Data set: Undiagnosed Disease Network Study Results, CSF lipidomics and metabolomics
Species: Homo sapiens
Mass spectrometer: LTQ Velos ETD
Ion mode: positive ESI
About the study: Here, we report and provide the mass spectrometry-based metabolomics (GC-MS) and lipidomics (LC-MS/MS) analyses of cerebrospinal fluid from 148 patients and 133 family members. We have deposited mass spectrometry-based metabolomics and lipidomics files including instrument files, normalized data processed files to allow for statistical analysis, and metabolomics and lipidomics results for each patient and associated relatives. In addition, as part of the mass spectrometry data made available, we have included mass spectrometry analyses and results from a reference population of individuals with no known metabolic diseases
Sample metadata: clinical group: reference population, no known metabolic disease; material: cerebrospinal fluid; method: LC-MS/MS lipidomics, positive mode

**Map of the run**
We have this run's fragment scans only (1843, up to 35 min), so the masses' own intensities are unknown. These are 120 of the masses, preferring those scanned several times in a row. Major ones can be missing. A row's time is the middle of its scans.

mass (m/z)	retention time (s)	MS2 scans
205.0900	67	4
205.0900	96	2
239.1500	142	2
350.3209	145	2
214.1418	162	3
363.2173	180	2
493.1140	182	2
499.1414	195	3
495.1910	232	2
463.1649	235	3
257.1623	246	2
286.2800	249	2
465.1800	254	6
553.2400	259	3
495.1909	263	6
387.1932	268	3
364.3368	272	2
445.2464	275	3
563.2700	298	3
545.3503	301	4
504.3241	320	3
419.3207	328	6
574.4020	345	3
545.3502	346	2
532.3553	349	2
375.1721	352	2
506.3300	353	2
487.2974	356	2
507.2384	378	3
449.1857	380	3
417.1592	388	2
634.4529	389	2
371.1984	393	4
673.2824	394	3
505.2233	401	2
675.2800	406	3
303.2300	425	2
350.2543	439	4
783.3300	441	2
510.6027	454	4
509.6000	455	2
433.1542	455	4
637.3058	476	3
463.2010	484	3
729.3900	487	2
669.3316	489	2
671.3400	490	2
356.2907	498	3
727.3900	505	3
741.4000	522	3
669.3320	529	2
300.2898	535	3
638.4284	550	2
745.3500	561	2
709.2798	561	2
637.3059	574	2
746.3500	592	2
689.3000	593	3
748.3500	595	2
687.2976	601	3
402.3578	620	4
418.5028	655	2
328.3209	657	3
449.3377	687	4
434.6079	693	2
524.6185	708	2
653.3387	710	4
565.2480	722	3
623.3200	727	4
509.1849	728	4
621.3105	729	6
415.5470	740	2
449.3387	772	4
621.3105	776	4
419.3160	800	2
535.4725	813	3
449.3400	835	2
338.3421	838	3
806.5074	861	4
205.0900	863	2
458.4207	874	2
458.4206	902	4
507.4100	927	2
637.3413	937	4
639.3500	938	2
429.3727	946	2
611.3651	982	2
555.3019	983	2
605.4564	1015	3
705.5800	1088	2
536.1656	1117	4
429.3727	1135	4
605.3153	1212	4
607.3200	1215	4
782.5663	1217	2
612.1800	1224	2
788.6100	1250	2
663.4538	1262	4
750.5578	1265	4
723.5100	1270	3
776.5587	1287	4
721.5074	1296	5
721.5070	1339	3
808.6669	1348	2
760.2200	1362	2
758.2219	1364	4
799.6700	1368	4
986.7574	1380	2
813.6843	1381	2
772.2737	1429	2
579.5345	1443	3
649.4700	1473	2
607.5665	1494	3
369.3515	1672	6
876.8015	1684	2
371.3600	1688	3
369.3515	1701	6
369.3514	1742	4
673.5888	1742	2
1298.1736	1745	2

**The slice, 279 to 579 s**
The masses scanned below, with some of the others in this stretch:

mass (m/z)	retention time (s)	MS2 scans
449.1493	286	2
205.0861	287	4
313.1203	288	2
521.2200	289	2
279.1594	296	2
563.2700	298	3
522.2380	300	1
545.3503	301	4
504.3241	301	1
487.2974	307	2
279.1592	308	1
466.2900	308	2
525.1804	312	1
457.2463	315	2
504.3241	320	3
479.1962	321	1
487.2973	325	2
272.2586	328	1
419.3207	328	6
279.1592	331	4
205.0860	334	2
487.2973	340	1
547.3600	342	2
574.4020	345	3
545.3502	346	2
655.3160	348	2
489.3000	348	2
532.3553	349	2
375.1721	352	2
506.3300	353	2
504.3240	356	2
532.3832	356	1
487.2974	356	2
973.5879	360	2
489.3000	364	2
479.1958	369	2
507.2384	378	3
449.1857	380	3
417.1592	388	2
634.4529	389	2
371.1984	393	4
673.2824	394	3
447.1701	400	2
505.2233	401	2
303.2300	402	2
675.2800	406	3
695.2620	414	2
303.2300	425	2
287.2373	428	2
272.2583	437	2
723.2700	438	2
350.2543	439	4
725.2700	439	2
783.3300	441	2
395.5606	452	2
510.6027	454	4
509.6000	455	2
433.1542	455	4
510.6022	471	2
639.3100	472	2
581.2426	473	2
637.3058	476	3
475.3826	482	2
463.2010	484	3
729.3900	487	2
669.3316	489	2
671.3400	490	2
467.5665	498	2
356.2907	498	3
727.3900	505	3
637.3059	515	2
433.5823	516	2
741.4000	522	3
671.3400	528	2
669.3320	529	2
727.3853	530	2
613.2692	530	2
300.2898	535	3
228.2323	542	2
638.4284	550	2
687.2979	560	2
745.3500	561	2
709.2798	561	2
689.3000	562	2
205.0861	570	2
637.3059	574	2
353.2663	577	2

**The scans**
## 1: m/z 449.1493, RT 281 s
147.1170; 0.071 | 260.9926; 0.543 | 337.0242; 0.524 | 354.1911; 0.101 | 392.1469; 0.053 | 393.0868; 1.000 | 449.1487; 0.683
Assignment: Mass differences fit C4H8 to 393.0868. Fragments with one fitting formula: 147.1170 C11H15+.

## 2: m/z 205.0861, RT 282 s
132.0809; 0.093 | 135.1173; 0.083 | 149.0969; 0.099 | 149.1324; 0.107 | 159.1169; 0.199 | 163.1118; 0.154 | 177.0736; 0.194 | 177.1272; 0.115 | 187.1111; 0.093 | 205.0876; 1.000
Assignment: Ion formula probably C12H13O3+. A better scan would help confirm this.

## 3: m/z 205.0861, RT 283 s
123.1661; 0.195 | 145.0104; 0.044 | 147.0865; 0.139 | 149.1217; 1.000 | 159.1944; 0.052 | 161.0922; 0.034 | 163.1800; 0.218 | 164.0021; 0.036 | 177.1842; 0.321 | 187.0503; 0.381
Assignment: Ion formula C12H13O3+; adduct and structure open. A better scan would help confirm this. Much of the strong signal is not assigned to this ion.

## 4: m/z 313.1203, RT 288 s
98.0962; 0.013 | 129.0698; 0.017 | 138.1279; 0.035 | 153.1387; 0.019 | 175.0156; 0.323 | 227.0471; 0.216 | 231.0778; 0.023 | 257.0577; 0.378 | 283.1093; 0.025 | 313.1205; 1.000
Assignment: Mass differences fit C4H8 to 257.0577. Fragments with one fitting formula: 153.1387 C9H17N2+, 138.1279 C9H16N+.

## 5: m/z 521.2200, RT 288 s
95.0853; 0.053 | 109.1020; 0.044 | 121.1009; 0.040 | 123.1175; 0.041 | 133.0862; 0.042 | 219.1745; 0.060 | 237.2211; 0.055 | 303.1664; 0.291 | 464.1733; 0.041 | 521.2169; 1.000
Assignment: Fragments with one fitting formula: 123.1175 C9H15+, 109.1020 C8H13+.

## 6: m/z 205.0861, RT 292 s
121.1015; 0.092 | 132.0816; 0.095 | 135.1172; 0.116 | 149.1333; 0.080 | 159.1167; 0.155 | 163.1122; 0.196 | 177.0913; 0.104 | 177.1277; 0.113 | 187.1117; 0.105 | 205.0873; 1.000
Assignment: Ion formula probably C12H13O3+. A better scan would help confirm this.

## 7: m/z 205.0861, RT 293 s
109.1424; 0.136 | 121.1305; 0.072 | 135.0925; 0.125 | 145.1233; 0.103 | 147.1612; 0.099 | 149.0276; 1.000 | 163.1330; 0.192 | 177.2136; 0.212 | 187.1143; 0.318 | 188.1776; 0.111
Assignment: Ion formula C12H13O3+; adduct and structure open. A better scan would help confirm this. Much of the strong signal is not assigned to this ion.

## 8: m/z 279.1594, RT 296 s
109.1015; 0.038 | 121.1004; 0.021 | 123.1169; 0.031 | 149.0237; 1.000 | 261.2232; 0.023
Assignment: [M+H]+ of C16H22O4; a weak lead is Dibutyl phthalate, CCCCOC(=O)c1ccccc1C(=O)OCCCC or something close to it. Confidence 0.51.
Annotated peaks:
- 149.0237 = C8H5O3+ (C8H18O lost)

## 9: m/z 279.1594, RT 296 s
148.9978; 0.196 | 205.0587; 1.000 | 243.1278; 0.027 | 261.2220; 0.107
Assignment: Ion formula C16H23O4+; adduct and structure open. A better scan would help confirm this. Much of the strong signal is not assigned to this ion.

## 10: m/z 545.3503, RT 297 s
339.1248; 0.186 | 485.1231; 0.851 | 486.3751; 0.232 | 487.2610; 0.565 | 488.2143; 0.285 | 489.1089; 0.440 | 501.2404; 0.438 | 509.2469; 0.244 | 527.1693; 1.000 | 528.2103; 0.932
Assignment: Ion formula probably C31H50N2O4P+. Another ion of the same compound would help confirm this. Much of the strong signal is not assigned to this ion.

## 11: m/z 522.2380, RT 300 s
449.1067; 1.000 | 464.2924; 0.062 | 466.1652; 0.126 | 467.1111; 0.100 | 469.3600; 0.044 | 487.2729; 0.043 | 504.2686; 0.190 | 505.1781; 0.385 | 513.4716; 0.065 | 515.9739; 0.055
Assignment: Ion formula probably C32H32N3O4+. A better scan would help confirm this. Much of the strong signal is not assigned to this ion.

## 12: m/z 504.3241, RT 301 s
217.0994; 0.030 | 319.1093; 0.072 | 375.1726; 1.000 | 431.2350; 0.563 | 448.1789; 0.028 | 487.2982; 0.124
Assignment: Tentatively CC(C)(C)c1cc2c(c(C(C)(C)C)c1)OP(=O)(O)Oc1c(cc(C(C)(C)C)cc1C(C)(C)C)C2 (C29H43O4P, [M+NH4]+). Confidence 0.61.
Annotated peaks:
- 487.2982 = C29H44O4P+ (NH3 lost)
- 431.2350 = C25H36O4P+ (C4H11N lost)
- 375.1726 = C21H28O4P+ (C8H19N lost)
- 319.1093 = C17H20O4P+ (C12H27N lost)
Possible structures for C29H43O4P [M+NH4]+ (probability):
- CC(C)(C)c1cc2c(c(C(C)(C)C)c1)OP(=O)(O)Oc1c(cc(C(C)(C)C)cc1C(C)(C)C)C2 (61%)
- not listed (39%)

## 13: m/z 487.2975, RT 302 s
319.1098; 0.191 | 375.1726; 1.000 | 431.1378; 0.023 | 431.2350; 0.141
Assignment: Tentatively CC(C)(C)c1cc2c(c(C(C)(C)C)c1)OP(=O)(O)Oc1c(cc(C(C)(C)C)cc1C(C)(C)C)C2 (C29H43O4P, [M+H]+). Confidence 0.53. Class: Organic phosphoric acids and derivatives.
Annotated peaks:
- 431.2350 = C25H36O4P+ (C4H8 lost)
- 375.1726 = C21H28O4P+ (C8H16 lost)
- 319.1098 = C17H20O4P+ (C12H24 lost)
Possible structures for C29H43O4P [M+H]+ (probability):
- CC(C)(C)c1cc2c(c(C(C)(C)C)c1)OP(=O)(O)Oc1c(cc(C(C)(C)C)cc1C(C)(C)C)C2 (53%)
- CC(C)(C)c1ccc2c(C(C)(C)C)c1Cc1c(C(C)(C)C)ccc(c1C(C)(C)C)OP(=O)(O)O2 (4%)
- COP1(=O)Oc2c(cc(C(C)(C)C)cc2C(C)(C)C)-c2cc(C(C)(C)C)cc(C(C)(C)C)c2O1 (4%)
- CC(C)(C)c1cc2c(c(C(C)(C)C)c1)Cc1c(cc(C(C)(C)C)cc1C(C)(C)C)OP(=O)(O)O2 (4%)
- not listed (35%)

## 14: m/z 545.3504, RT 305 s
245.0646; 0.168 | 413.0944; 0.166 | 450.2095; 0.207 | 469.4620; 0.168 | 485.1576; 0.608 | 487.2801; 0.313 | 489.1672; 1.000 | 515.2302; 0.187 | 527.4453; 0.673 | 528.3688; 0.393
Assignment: Ion formula probably C31H50N2O4P+. Another ion of the same compound would help confirm this. Much of the strong signal is not assigned to this ion.

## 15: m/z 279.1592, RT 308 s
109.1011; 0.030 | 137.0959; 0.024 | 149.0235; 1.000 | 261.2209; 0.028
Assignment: [M+H]+ of C16H22O4; a weak lead is Dibutyl phthalate, CCCCOC(=O)c1ccccc1C(=O)OCCCC or something close to it. Confidence 0.51. Class: Benzene and substituted derivatives.
Annotated peaks:
- 149.0235 = C8H5O3+ (C8H18O lost)

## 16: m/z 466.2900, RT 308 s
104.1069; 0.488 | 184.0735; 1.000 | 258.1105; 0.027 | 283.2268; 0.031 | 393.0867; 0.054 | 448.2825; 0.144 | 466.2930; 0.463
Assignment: Ion C22H45NO7P+, likely [M+H]+ of C22H44NO7P; structure open. Confidence 0.90. Class: Glycerophospholipids.
Annotated peaks:
- 466.2930 = precursor
- 448.2825 = C22H43NO6P+ (H2O lost)
- 184.0735 = C5H15NO4P+
- 104.1069 = C5H14NO+

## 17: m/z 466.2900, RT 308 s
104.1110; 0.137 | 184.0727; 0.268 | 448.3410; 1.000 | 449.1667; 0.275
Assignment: Ion formula probably C22H45NO7P+. A better scan would help confirm this. Much of the strong signal is not assigned to this ion.

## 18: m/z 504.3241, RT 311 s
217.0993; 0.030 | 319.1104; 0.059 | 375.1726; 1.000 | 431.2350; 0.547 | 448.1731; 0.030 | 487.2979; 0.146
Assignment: Ion formula probably C29H47NO4P+. Confidence 0.59.
Annotated peaks:
- 487.2979 = C29H44O4P+ (NH3 lost)
- 431.2350 = C25H36O4P+ (C4H11N lost)
- 375.1726 = C21H28O4P+ (C8H19N lost)
- 319.1104 = C17H20O4P+ (C12H27N lost)
Possible structures for C29H43O4P [M+NH4]+ (probability):
- CC(C)(C)c1cc2c(c(C(C)(C)C)c1)OP(=O)(O)Oc1c(cc(C(C)(C)C)cc1C(C)(C)C)C2 (47%)
- not listed (53%)

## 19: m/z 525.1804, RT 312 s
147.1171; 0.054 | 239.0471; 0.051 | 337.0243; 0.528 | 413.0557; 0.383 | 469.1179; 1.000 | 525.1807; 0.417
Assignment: Ion formula probably C25H35O8P2+. Confidence 0.67.
Annotated peaks:
- 525.1807 = precursor
- 469.1179 = C21H27O8P2+ (C4H8 lost)
- 413.0557 = C17H19O8P2+ (C8H16 lost)
- 337.0243 = C11H15O8P2+ (C14H20 lost)
- 239.0471 = C11H12O4P+
- 147.1171 = C11H15+
Possible structures for C25H34O8P2 [M+H]+ (probability):
- CC(C)(C)c1ccc(OP2(=O)OCC3(COP(=O)(Oc4ccccc4)OC3)CO2)c(C(C)(C)C)c1 (in silico) (13%)
- not listed (87%)

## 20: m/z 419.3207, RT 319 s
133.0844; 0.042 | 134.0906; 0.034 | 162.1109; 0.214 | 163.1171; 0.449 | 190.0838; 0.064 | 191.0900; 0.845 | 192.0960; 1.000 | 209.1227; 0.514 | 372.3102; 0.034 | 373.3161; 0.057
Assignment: Candidate ion formulas, none certain: C23H47O4S+ 0.17.

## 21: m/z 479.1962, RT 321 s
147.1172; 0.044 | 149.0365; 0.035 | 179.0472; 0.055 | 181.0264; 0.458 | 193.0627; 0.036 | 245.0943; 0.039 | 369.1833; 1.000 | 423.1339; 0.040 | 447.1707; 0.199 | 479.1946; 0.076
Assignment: Candidate ion formulas, none certain: C21H37O8P2+ 0.14. Mass differences fit CH4O to 447.1707.

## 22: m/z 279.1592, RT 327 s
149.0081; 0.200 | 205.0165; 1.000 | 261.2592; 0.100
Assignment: Ion formula C16H23O4+; adduct and structure open. A better scan would help confirm this. Much of the strong signal is not assigned to this ion.

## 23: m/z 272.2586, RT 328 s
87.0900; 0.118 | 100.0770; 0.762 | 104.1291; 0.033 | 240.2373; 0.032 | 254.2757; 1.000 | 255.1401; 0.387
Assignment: Ion formula C16H34NO2+; adduct and structure open. A better scan would help confirm this.

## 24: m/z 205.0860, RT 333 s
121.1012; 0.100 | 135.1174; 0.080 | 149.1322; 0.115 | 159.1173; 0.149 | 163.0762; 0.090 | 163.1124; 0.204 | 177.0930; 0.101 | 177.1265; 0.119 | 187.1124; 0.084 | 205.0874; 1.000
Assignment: Ion formula probably C12H13O3+. A better scan would help confirm this.

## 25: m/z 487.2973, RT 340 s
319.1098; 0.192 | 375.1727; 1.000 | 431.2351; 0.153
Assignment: Tentatively CC(C)(C)c1cc2c(c(C(C)(C)C)c1)OP(=O)(O)Oc1c(cc(C(C)(C)C)cc1C(C)(C)C)C2 (C29H43O4P, [M+H]+). Confidence 0.54. Class: Organic phosphoric acids and derivatives.
Annotated peaks:
- 431.2351 = C25H36O4P+ (C4H8 lost)
- 375.1727 = C21H28O4P+ (C8H16 lost)
- 319.1098 = C17H20O4P+ (C12H24 lost)
Possible structures for C29H43O4P [M+H]+ (probability):
- CC(C)(C)c1cc2c(c(C(C)(C)C)c1)OP(=O)(O)Oc1c(cc(C(C)(C)C)cc1C(C)(C)C)C2 (54%)
- CC(C)(C)c1ccc2c(C(C)(C)C)c1Cc1c(C(C)(C)C)ccc(c1C(C)(C)C)OP(=O)(O)O2 (4%)
- COP1(=O)Oc2c(cc(C(C)(C)C)cc2C(C)(C)C)-c2cc(C(C)(C)C)cc(C(C)(C)C)c2O1 (4%)
- CC(C)(C)c1cc2c(c(C(C)(C)C)c1)Cc1c(cc(C(C)(C)C)cc1C(C)(C)C)OP(=O)(O)O2 (4%)
- not listed (34%)

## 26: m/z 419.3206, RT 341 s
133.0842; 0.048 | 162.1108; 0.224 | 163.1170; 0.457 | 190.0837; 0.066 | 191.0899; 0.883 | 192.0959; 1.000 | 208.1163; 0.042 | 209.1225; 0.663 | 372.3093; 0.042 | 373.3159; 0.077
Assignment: Candidate ion formulas, none certain: C23H47O4S+ 0.19.

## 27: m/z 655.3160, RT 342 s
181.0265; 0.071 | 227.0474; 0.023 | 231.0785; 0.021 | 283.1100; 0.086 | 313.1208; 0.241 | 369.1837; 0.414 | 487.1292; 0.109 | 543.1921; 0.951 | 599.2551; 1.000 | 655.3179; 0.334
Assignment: Candidate ion formulas, none certain: C40H44N2NaO5+ 0.32. Mass differences fit C4H8 to 599.2551.

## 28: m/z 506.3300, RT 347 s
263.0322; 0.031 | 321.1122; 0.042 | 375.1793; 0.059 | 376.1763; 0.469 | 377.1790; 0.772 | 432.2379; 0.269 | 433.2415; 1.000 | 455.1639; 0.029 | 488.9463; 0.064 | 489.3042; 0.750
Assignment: Ion formula probably C29H47NO4P+. What was isolated is the M+2 isotope of that ion. Confidence 0.61.

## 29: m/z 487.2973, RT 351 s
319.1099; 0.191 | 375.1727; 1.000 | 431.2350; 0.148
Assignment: Tentatively CC(C)(C)c1cc2c(c(C(C)(C)C)c1)OP(=O)(O)Oc1c(cc(C(C)(C)C)cc1C(C)(C)C)C2 (C29H43O4P, [M+H]+). Confidence 0.54. Class: Organic phosphoric acids and derivatives.
Annotated peaks:
- 431.2350 = C25H36O4P+ (C4H8 lost)
- 375.1727 = C21H28O4P+ (C8H16 lost)
- 319.1099 = C17H20O4P+ (C12H24 lost)
Possible structures for C29H43O4P [M+H]+ (probability):
- CC(C)(C)c1cc2c(c(C(C)(C)C)c1)OP(=O)(O)Oc1c(cc(C(C)(C)C)cc1C(C)(C)C)C2 (54%)
- CC(C)(C)c1ccc2c(C(C)(C)C)c1Cc1c(C(C)(C)C)ccc(c1C(C)(C)C)OP(=O)(O)O2 (4%)
- COP1(=O)Oc2c(cc(C(C)(C)C)cc2C(C)(C)C)-c2cc(C(C)(C)C)cc(C(C)(C)C)c2O1 (4%)
- CC(C)(C)c1cc2c(c(C(C)(C)C)c1)Cc1c(cc(C(C)(C)C)cc1C(C)(C)C)OP(=O)(O)O2 (4%)
- not listed (34%)

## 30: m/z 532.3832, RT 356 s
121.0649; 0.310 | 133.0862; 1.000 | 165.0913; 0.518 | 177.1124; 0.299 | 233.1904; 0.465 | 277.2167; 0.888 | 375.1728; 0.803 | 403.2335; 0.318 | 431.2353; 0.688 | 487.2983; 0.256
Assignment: Likely CC(C)(C)CC(C)(C)c1ccc(OCCOCCOCCOCCOCCOCCOCCO)cc1 (C28H50O8, [M+NH4]+). Confidence 0.73. Class: Benzene and substituted derivatives.
Annotated peaks:
- 403.2335 = C20H35O8+ (piece *c1ccc(OCCOCCOCCOCCOCCOCCOCCO)cc1)
- 277.2167 = C18H29O2+ (piece *CCOCCOc1ccc(C(C)(C)CC(C)(C)C)cc1)
- 233.1904 = C16H25O+ (piece *CCOc1ccc(C(C)(C)CC(C)(C)C)cc1)
- 165.0913 = C10H13O2+
- 121.0649 = C8H9O+
Possible structures for C28H50O8 [M+NH4]+ (probability):
- CC(C)(C)CC(C)(C)c1ccc(OCCOCCOCCOCCOCCOCCOCCO)cc1 (73%)
- not listed (27%)

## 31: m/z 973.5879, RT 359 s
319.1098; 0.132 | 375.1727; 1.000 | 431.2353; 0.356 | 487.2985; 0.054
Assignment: Appears at about the same time as scan 29, and the two masses fit one molecule, C29H43O4P, as [M+H]+ there and [2M+H]+ here. The ion is then C58H87O8P2+.

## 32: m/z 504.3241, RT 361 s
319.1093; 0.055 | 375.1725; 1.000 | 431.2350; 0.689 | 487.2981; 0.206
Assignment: Elutes with scan 29, and the two masses fit one molecule, C29H43O4P, as [M+H]+ there and [M+NH4]+ here. Tentatively CC(C)(C)c1cc2c(c(C(C)(C)C)c1)OP(=O)(O)Oc1c(cc(C(C)(C)C)cc1C(C)(C)C)C2 (C29H43O4P, [M+NH4]+). Confidence 0.62.
Annotated peaks:
- 487.2981 = C29H44O4P+ (NH3 lost)
- 431.2350 = C25H36O4P+ (C4H11N lost)
- 375.1725 = C21H28O4P+ (C8H19N lost)
- 319.1093 = C17H20O4P+ (C12H27N lost)
Possible structures for C29H43O4P [M+NH4]+ (probability):
- CC(C)(C)c1cc2c(c(C(C)(C)C)c1)OP(=O)(O)Oc1c(cc(C(C)(C)C)cc1C(C)(C)C)C2 (62%)
- not listed (38%)

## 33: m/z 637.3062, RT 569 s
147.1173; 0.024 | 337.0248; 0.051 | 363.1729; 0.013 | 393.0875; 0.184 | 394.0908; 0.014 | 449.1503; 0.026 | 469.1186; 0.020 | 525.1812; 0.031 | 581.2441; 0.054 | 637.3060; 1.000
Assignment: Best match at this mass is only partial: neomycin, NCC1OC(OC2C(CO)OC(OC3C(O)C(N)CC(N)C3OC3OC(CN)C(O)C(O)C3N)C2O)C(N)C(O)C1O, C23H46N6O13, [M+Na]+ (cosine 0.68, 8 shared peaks). Mass differences fit C4H8 to 581.2441. Fragments with one fitting formula: 147.1173 C11H15+.

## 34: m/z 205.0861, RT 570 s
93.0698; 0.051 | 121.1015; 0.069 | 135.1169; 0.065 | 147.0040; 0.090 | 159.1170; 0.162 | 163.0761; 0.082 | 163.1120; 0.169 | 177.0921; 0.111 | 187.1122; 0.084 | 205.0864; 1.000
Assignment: Ion formula probably C12H13O3+. A better scan would help confirm this.

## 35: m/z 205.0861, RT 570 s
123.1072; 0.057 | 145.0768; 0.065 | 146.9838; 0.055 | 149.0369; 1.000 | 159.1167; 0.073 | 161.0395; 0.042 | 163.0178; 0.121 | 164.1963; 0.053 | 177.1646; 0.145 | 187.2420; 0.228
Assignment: Ion formula probably C12H13O3+. A better scan would help confirm this. Much of the strong signal is not assigned to this ion.

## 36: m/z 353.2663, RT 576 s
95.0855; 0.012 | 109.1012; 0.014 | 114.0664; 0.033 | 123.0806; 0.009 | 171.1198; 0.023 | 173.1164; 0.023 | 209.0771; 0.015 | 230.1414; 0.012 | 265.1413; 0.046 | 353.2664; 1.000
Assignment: Ion formula probably C19H38NaO4+. Another ion of the same compound would help confirm this.

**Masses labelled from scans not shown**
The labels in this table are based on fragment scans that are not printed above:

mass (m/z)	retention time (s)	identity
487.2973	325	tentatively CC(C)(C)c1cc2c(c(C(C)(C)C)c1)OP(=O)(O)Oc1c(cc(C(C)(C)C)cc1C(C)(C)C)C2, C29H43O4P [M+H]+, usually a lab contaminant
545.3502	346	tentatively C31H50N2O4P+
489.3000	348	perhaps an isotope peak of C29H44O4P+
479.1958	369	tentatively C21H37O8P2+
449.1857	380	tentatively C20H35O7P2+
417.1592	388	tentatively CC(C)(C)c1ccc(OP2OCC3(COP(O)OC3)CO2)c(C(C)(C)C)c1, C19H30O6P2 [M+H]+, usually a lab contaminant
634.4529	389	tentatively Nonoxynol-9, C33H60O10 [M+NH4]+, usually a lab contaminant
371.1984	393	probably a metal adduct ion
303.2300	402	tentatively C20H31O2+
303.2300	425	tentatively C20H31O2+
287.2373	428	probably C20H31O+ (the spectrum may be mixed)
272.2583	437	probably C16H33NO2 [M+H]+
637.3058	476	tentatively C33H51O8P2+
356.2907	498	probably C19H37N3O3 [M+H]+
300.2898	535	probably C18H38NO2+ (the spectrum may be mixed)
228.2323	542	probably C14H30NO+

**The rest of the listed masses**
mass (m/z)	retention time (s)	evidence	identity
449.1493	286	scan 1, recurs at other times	unassigned (perhaps background, or a peak's tail)
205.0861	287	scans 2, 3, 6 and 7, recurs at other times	tentatively C12H13O3+ (perhaps background, or a peak's tail)
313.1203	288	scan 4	unassigned
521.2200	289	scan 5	unassigned
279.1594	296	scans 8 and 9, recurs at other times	tentatively Dibutyl phthalate or an isomer, C16H22O4 [M+H]+, usually a lab contaminant (perhaps background, or a peak's tail)
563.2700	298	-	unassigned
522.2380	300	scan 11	tentatively C32H32N3O4+ (the spectrum may be mixed)
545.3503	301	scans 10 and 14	tentatively C31H50N2O4P+ (the spectrum may be mixed)
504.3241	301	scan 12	tentatively CC(C)(C)c1cc2c(c(C(C)(C)C)c1)OP(=O)(O)Oc1c(cc(C(C)(C)C)cc1C(C)(C)C)C2, C29H43O4P [M+NH4]+, usually a lab contaminant
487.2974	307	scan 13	tentatively CC(C)(C)c1cc2c(c(C(C)(C)C)c1)OP(=O)(O)Oc1c(cc(C(C)(C)C)cc1C(C)(C)C)C2, C29H43O4P [M+H]+, usually a lab contaminant
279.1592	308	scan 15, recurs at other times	tentatively Dibutyl phthalate or an isomer, C16H22O4 [M+H]+, usually a lab contaminant (perhaps background, or a peak's tail)
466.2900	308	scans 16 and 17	probably C22H44NO7P [M+H]+
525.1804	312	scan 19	tentatively C25H35O8P2+
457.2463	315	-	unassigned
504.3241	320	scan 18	tentatively C29H47NO4P+
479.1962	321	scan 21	unassigned
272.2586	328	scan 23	probably C16H34NO2+
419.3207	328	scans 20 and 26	unassigned
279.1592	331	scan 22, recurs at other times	probably C16H23O4+ (the spectrum may be mixed) (perhaps background, or a peak's tail)
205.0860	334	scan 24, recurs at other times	tentatively C12H13O3+ (perhaps background, or a peak's tail)
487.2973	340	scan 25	tentatively CC(C)(C)c1cc2c(c(C(C)(C)C)c1)OP(=O)(O)Oc1c(cc(C(C)(C)C)cc1C(C)(C)C)C2, C29H43O4P [M+H]+, usually a lab contaminant
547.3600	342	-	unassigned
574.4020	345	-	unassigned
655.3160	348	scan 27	unassigned
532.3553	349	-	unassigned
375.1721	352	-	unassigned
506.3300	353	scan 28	perhaps an isotope peak of C29H47NO4P+
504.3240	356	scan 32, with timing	probably [M+NH4]+ of the molecule that gives 487.2974 (C29H43O4P), usually a lab contaminant
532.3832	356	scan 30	likely CC(C)(C)CC(C)(C)c1ccc(OCCOCCOCCOCCOCCOCCOCCO)cc1, C28H50O8 [M+NH4]+, usually a lab contaminant
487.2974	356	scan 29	tentatively CC(C)(C)c1cc2c(c(C(C)(C)C)c1)OP(=O)(O)Oc1c(cc(C(C)(C)C)cc1C(C)(C)C)C2, C29H43O4P [M+H]+, usually a lab contaminant
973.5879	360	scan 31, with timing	probably [2M+H]+ of the molecule that gives 487.2974 (C29H43O4P), usually a lab contaminant
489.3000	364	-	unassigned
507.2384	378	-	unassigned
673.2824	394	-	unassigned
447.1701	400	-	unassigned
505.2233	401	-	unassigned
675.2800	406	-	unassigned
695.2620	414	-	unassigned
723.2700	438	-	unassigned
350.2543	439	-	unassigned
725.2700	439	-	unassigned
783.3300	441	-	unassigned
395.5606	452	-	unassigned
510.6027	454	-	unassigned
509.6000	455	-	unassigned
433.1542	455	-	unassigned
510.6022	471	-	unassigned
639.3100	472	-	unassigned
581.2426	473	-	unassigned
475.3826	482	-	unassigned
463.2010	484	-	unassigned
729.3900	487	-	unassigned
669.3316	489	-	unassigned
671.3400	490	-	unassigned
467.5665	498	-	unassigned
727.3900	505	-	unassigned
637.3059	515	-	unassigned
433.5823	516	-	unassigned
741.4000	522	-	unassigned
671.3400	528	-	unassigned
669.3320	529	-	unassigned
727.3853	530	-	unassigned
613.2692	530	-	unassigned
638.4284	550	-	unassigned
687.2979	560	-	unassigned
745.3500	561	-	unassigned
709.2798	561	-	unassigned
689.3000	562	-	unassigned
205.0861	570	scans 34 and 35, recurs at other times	tentatively C12H13O3+ (perhaps background, or a peak's tail)
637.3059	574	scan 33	unassigned
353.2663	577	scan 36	tentatively C19H38NaO4+

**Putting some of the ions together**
- At 356 s, 3 masses probably come from one molecule, tentatively CC(C)(C)c1cc2c(c(C(C)(C)C)c1)OP(=O)(O)Oc1c(cc(C(C)(C)C)cc1C(C)(C)C)C2 (C29H43O4P), usually a lab contaminant: 487.2974 [M+H]+, 504.3240 [M+NH4]+ and 973.5879 [2M+H]+.